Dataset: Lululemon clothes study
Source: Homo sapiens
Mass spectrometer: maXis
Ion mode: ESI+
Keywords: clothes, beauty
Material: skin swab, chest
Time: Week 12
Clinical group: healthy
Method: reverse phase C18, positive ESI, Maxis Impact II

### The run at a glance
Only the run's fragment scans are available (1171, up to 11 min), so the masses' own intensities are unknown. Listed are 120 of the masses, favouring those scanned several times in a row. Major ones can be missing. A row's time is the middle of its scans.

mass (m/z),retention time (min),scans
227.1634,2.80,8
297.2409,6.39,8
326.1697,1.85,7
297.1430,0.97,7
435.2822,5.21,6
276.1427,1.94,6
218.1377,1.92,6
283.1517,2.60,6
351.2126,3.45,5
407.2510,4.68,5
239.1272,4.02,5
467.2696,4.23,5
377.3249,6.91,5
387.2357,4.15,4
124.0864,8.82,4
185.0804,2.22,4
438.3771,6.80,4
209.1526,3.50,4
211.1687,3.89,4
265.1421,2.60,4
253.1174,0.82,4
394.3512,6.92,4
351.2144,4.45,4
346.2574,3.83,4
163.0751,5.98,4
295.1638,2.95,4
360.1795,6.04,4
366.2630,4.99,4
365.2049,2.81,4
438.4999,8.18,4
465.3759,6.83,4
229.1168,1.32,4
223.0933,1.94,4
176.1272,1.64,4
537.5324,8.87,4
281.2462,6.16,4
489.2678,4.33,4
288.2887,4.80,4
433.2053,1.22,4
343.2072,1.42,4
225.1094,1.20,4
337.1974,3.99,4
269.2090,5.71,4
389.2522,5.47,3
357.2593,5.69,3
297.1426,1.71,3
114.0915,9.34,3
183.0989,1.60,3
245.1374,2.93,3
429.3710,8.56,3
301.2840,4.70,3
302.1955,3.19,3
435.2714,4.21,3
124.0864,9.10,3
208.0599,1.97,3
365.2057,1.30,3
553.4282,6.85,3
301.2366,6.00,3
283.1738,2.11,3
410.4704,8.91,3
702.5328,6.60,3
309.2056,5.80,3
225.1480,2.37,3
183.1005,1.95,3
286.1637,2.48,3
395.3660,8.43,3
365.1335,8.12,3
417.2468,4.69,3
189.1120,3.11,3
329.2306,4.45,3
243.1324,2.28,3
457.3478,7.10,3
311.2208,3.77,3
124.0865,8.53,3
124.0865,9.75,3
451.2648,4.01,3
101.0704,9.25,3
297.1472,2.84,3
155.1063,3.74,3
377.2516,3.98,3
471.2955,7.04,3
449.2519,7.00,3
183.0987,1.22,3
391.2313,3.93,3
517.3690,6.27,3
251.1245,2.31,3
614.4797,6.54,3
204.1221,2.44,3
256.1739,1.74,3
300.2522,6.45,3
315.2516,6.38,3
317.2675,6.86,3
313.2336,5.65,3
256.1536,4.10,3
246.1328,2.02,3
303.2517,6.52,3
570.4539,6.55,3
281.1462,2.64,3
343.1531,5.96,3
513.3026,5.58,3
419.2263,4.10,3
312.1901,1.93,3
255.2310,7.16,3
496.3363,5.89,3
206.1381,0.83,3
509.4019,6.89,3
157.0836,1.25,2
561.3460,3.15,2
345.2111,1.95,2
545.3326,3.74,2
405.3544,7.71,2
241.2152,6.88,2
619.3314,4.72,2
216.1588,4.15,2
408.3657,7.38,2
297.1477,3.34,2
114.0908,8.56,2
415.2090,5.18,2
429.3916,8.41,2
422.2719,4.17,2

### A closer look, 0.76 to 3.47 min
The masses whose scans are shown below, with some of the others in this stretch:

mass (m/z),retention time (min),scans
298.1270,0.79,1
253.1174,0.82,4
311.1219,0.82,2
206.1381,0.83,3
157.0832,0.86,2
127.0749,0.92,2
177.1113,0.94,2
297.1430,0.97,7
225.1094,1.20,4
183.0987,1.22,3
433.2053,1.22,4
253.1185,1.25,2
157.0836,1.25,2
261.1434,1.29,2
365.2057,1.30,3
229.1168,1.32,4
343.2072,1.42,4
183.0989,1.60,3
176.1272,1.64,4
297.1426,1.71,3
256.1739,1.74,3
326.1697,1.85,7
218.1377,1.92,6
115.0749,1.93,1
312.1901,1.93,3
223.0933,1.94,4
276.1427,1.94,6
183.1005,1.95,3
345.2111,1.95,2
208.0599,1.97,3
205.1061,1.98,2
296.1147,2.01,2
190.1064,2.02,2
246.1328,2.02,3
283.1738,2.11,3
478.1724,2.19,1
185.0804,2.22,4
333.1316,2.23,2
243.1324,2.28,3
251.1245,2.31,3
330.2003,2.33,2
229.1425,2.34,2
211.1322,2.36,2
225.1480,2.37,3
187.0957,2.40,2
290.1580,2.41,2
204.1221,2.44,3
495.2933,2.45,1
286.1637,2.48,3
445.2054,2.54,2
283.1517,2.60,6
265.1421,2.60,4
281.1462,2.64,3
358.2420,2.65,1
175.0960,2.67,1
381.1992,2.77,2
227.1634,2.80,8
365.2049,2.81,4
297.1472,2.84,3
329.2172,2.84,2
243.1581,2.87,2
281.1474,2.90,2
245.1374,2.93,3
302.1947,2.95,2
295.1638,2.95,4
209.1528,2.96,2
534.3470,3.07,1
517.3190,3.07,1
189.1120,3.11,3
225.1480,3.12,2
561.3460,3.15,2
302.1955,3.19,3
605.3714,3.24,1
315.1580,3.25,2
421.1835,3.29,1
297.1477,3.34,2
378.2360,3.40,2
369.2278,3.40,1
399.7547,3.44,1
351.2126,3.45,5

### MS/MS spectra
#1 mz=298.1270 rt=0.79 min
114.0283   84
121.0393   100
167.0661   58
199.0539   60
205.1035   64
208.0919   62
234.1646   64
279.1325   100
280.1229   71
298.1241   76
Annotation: Formula: undetermined. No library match.

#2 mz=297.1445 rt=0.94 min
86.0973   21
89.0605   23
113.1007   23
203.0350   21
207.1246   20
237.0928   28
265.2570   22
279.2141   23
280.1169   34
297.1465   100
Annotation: Mass differences fit NH3 to 280.1169. Fragments with one fitting formula: 89.0605 C4H9O2+, 86.0973 C5H12N+. Formula: undetermined. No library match.

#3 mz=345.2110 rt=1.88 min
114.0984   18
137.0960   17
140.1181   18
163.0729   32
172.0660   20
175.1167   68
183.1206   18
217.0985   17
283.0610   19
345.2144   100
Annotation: Formula: undetermined. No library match.

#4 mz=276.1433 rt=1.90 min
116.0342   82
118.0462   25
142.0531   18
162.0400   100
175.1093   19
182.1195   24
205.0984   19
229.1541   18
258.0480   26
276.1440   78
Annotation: Formula: undetermined. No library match.

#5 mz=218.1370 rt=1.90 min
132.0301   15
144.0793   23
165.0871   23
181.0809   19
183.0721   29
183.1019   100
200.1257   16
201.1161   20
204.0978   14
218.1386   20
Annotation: Ion formula probably C10H20NO4+.

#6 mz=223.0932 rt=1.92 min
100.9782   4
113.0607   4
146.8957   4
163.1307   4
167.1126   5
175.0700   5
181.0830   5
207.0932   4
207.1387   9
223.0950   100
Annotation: Ion formula probably C10H16NaO4+. This scan alone may not settle the call.

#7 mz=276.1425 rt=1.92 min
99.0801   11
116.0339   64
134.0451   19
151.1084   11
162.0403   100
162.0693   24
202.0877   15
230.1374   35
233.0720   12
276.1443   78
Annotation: Mass differences fit CH2O2 to 230.1374. Fragments with one fitting formula: 116.0339 C4H6NO3+. Formula: undetermined. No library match.

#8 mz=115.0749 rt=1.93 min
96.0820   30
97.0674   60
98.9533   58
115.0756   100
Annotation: Ion C6H11O2+, likely [M+H]+ of C6H10O2; structure open.

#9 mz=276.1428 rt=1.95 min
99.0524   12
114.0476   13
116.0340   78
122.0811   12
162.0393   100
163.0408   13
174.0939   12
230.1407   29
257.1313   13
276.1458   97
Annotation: Fragments with one fitting formula: 116.0340 C4H6NO3+. Formula: undetermined. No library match.

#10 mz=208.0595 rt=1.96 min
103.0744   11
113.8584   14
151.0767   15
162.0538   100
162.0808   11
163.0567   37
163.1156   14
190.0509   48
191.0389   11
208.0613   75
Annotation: Ion formula C10H10NO4+; adduct and structure open. This scan alone may not settle the call. (p = 0.92).
Fragment ions:
- 162.0538 C9H8NO2+ (CH2O2 lost)
- 190.0509 C10H8NO3+ (H2O lost)
- 208.0613 C10H10NO4+ (precursor)

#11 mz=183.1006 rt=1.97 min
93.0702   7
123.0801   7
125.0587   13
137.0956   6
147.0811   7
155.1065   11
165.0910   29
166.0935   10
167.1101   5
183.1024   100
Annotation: Ion C10H15O3+, likely [M+H]+ of C10H14O3; structure open. This scan alone may not settle the call. (p = 0.89).
Fragment ions:
- 93.0702 C7H9+ (C3H6O3 lost)
- 123.0801 C8H11O+ (C2H4O2 lost)
- 125.0587 C7H9O2+ (C3H6O lost)
- 137.0956 C9H13O+ (CH2O2 lost)
- 147.0811 C10H11O+ (2 H2O lost)
- 155.1065 C9H15O2+ (CO lost)
- 165.0910 C10H13O2+ (H2O lost)
- 183.1024 C10H15O3+ (precursor)

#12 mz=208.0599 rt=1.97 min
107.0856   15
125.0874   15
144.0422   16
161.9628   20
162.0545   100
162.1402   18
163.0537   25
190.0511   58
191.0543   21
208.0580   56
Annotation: Ion formula probably C10H10NO4+.

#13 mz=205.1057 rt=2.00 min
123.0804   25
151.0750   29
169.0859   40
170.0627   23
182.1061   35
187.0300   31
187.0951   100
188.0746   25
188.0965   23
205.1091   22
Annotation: Ion formula C9H17O5+; adduct and structure open. This scan alone may not settle the call.

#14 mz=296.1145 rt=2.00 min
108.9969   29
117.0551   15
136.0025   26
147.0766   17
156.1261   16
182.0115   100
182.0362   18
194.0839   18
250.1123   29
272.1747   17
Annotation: Ion C11H22NO6S+, likely [M+H]+ of C11H21NO6S; structure open. (p = 0.81). Likely class: Carboxylic acids and derivatives. This scan alone may not settle the call.
Fragment ions:
- 108.9969 C2H5O3S+ (C9H17NO3 lost)
- 117.0551 C5H9O3+ (C6H13NO3S lost)
- 182.0115 C4H8NO5S+ (C7H14O lost)
- 194.0839 C7H16NO3S+ (C4H6O3 lost)
- 250.1123 C10H20NO4S+ (CH2O2 lost)
Candidates for C11H21NO6S [M+H]+, with the chance of each:
- CCCCCC(=O)CC(NCCS(=O)(=O)O)C(=O)O (in silico), p=15%
- none of these, p=85%

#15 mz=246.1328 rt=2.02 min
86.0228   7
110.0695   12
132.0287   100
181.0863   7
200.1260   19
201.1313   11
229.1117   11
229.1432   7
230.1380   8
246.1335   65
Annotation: Ion formula probably C11H20NO5+. (p = 0.54).
Fragment ions:
- 86.0228 C3H4NO2+ (C8H16O3 lost)
- 132.0287 C4H6NO4+ (C7H14O lost)
- 181.0863 C10H13O3+
- 200.1260 C10H18NO3+ (CH2O2 lost)
- 246.1335 C11H20NO5+ (precursor)

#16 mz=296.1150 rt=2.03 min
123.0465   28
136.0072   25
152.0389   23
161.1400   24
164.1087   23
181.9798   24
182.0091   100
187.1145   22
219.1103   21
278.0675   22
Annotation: Ion formula probably C11H22NO6S+. This scan alone may not settle the call.

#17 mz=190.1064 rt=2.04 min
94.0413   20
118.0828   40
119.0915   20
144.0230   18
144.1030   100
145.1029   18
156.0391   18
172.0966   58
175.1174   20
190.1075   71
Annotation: Ion formula probably C8H16NO4+.

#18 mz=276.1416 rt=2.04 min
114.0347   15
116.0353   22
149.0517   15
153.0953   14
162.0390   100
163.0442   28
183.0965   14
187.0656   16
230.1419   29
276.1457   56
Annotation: Ion formula probably C12H22NO6+. The call may need more than this one scan.

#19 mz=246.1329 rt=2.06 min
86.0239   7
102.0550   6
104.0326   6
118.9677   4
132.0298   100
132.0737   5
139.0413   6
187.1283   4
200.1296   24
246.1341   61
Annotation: Ion formula probably C11H20NO5+. (p = 0.66). Likely class: Carboxylic acids and derivatives.
Fragment ions:
- 86.0239 C3H4NO2+ (C8H16O3 lost)
- 102.0550 C4H8NO2+ (C7H12O3 lost)
- 104.0326 C3H6NO3+ (C8H14O2 lost)
- 132.0298 C4H6NO4+ (C7H14O lost)
- 200.1296 C10H18NO3+ (CH2O2 lost)
- 246.1341 C11H20NO5+ (precursor)

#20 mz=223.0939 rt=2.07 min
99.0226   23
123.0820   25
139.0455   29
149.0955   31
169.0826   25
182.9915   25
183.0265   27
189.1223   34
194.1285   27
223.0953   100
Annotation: Ion formula C10H16NaO4+; adduct and structure open. This scan alone may not settle the call.

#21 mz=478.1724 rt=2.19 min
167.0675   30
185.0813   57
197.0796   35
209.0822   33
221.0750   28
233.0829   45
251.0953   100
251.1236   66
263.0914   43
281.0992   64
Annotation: Formula: undetermined. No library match.

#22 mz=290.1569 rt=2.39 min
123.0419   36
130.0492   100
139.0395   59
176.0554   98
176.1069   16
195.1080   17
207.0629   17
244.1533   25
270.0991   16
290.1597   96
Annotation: Mass differences fit CH2O2 to 244.1533. Formula: undetermined. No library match.

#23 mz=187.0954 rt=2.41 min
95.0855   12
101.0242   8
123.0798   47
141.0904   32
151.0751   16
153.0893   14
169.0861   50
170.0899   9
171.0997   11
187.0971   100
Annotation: Ion formula C9H15O4+; adduct and structure open. (p = 1.00).
Fragment ions:
- 95.0855 C7H11+ (C2H4O4 lost)
- 101.0242 C4H5O3+ (C5H10O lost)
- 123.0798 C8H11O+ (CH2O2 + H2O lost)
- 141.0904 C8H13O2+ (CH2O2 lost)
- 151.0751 C9H11O2+ (2 H2O lost)
- 169.0861 C9H13O3+ (H2O lost)
- 187.0971 C9H15O4+ (precursor)

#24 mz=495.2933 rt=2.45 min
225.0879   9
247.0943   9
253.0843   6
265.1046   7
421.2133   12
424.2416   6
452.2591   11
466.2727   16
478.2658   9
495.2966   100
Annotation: Mass differences fit NH3 to 478.2658. Tentative formulas, best first: C28H39N4O4+, score 0.12. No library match.

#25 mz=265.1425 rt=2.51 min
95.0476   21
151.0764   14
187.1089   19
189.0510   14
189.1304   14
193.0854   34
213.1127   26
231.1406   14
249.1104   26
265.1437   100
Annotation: Ion formula C15H21O4+; adduct and structure open. (p = 0.97).
Fragment ions:
- 95.0476 C6H7O+ (C9H14O3 lost)
- 151.0764 C9H11O2+ (C6H10O2 lost)
- 193.0854 C11H13O3+ (C4H8O lost)
- 213.1127 C11H17O4+ (C4H4 lost)
- 249.1104 C14H17O4+ (CH4 lost)
- 265.1437 C15H21O4+ (precursor)

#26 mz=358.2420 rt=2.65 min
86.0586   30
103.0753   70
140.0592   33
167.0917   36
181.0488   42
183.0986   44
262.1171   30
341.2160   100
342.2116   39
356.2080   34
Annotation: Mass differences fit NH3 to 341.2160. Fragments with one fitting formula: 86.0586 C4H8NO+. Formula: undetermined. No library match.

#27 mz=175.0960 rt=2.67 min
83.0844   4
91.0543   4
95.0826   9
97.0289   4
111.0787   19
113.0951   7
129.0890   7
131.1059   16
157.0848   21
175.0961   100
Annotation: Ion C8H15O4+, likely [M+H]+ of C8H14O4; structure open. (p = 0.93).
Fragment ions:
- 83.0844 C6H11+ (C2H4O4 lost)
- 91.0543 C7H7+
- 97.0289 C5H5O2+
- 111.0787 C7H11O+ (CH2O2 + H2O lost)
- 113.0951 C7H13O+ (CH2O3 lost)
- 131.1059 C7H15O2+ (CO2 lost)
- 157.0848 C8H13O3+ (H2O lost)
- 175.0961 C8H15O4+ (precursor)

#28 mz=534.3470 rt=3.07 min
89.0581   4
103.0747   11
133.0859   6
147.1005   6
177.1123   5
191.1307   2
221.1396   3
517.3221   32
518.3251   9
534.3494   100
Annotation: Tentatively COCCOCCOCCOCCOCCOCCOCCOCCOCCOCCOCCO (C23H48O12, [M+NH4]+). (p = 0.51). Likely class: Organooxygen compounds.
Fragment ions:
- 89.0581 C4H9O2+
- 103.0747 C5H11O2+
- 133.0859 C6H13O3+
- 147.1005 C7H15O3+
- 177.1123 C8H17O4+
- 221.1396 C10H21O5+
- 517.3221 C23H49O12+ (NH3 lost)
- 534.3494 C23H52NO12+ (precursor)
Candidates for C23H48O12 [M+NH4]+, with the chance of each:
- COCCOCCOCCOCCOCCOCCOCCOCCOCCOCCOCCO, p=51%
- none of these, p=49%

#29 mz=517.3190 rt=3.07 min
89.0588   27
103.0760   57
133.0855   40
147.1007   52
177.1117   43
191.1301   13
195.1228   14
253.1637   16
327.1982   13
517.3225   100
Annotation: Elutes with scan 28, and together they fit one molecule, C23H48O12, as [M+NH4]+ there and [M+H]+ here. That would make the ion C23H49O12+.
Fragment ions:
- 89.0588 C4H9O2+
- 103.0760 C5H11O2+
- 133.0855 C6H13O3+
- 147.1007 C7H15O3+
- 177.1117 C8H17O4+
- 191.1301 C9H19O4+
- 195.1228 C8H19O5+
- 253.1637 C11H25O6+
- 327.1982 C14H31O8+ (C9H18O4 lost)
- 517.3225 C23H49O12+ (precursor)
Candidates for C23H48O12 [M+H]+, with the chance of each:
- COCCOCCOCCOCCOCCOCCOCCOCCOCCOCCOCCO, p=52%
- CC(O)COCCOCCOCCOCCOCCOCCOCCOCCOCCOCCO, p=4%
- none of these, p=44%

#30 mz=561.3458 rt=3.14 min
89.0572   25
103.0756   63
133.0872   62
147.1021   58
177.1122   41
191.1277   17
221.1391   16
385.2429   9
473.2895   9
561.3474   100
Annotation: Ion C25H53O13+, likely [M+H]+ of C25H52O13; structure open. (p = 0.92). Likely class: Organooxygen compounds.
Fragment ions:
- 103.0756 C5H11O2+
- 133.0872 C6H13O3+
- 147.1021 C7H15O3+
- 177.1122 C8H17O4+
- 191.1277 C9H19O4+
- 221.1391 C10H21O5+
- 385.2429 C17H37O9+ (C8H16O4 lost)
- 561.3474 C25H53O13+ (precursor)

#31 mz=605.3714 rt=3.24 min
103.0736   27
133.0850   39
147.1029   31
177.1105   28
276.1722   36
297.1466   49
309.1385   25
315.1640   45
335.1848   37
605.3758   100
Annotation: Ion formula probably C27H57O14+. This scan alone may not settle the call.

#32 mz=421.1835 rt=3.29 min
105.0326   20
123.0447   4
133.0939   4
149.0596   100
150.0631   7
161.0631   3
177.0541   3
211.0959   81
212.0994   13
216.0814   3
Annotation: Ion formula C22H29O8+; adduct and structure open. (p = 1.00). Likely class: Benzene and substituted derivatives.
Fragment ions:
- 105.0326 C7H5O+
- 149.0596 C9H9O2+
- 211.0959 C11H15O4+

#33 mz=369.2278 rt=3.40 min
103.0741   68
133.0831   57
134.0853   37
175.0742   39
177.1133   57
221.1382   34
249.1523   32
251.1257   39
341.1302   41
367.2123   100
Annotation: Ion formula probably C20H33O6+. Another ion of the same compound would help confirm this. Much of the strong signal is not assigned to this ion.

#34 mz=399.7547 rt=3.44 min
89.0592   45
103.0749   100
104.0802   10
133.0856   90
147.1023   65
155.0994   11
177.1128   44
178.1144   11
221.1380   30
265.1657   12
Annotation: Fragments with one fitting formula: 89.0592 C4H9O2+. Formula: undetermined. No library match.

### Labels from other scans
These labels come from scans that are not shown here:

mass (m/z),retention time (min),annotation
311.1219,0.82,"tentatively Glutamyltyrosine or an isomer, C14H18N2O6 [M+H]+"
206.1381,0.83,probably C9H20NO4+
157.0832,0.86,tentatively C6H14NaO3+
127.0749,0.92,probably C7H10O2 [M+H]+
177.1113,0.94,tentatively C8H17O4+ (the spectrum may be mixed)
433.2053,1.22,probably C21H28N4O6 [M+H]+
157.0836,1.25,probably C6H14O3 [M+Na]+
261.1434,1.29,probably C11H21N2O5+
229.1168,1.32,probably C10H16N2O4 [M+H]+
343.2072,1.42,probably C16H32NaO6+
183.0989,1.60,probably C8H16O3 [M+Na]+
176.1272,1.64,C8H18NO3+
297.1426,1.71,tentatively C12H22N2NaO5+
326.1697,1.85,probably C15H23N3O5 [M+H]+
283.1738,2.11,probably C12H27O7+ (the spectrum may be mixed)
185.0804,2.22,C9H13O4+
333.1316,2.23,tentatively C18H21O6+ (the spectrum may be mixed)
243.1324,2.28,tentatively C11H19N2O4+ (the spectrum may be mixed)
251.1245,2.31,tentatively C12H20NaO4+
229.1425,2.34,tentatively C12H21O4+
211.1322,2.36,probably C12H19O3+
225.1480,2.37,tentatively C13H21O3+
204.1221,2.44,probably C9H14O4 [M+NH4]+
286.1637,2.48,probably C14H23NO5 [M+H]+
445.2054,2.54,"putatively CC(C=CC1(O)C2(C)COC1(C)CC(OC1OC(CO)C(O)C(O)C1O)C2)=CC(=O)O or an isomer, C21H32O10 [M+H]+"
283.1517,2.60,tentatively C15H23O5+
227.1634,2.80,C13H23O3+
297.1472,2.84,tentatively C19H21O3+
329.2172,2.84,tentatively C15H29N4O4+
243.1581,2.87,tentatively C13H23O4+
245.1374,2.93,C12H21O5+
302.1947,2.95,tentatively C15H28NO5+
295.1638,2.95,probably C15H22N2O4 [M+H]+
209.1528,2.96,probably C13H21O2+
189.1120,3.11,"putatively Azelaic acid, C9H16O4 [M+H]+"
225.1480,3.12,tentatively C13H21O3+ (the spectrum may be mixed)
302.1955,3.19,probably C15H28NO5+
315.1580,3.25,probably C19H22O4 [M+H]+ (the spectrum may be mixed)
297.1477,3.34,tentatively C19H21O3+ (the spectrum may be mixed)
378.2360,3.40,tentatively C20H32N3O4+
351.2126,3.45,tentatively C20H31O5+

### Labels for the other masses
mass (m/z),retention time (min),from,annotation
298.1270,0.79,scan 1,unknown
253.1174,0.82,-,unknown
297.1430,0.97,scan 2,unknown
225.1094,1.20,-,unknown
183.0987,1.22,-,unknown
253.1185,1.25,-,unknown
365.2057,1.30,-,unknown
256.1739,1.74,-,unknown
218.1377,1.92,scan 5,tentatively C10H20NO4+
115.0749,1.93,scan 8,probably C6H10O2 [M+H]+
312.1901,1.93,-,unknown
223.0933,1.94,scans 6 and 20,tentatively C10H16NaO4+
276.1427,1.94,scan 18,tentatively C12H22NO6+
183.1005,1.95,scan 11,probably C10H14O3 [M+H]+
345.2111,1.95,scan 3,unknown
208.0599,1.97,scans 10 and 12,probably C10H10NO4+
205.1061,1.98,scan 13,probably C9H17O5+
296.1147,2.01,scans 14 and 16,probably C11H21NO6S [M+H]+
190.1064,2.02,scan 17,tentatively C8H16NO4+
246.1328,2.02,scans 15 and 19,tentatively C11H20NO5+
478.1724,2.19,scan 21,unknown
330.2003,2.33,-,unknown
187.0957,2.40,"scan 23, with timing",probably [M+H]+ of the molecule that gives 204.1221 (C9H14O4)
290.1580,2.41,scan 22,unknown
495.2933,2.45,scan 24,unknown
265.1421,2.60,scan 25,C15H21O4+
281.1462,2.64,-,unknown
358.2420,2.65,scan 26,unknown
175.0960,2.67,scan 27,probably C8H14O4 [M+H]+
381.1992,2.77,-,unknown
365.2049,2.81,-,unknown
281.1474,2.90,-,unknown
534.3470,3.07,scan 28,"tentatively COCCOCCOCCOCCOCCOCCOCCOCCOCCOCCOCCO, C23H48O12 [M+NH4]+, usually a lab contaminant"
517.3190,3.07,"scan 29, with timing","probably [M+H]+ of the molecule that gives 534.3470 (tentatively COCCOCCOCCOCCOCCOCCOCCOCCOCCOCCOCCO), usually a lab contaminant"
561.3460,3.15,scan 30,probably C25H52O13 [M+H]+
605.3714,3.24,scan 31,tentatively C27H57O14+
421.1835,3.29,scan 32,C22H29O8+
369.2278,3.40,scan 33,tentatively C20H33O6+ (the spectrum may be mixed)
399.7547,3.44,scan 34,unknown

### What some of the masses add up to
- At 2.44 min, 2 masses probably come from one molecule, C9H14O4: 204.1221 [M+NH4]+ and 187.0957 [M+H]+.
- At 3.07 min, 2 masses probably come from one molecule, tentatively COCCOCCOCCOCCOCCOCCOCCOCCOCCOCCOCCO (C23H48O12), usually a lab contaminant: 534.3470 [M+NH4]+ and 517.3190 [M+H]+.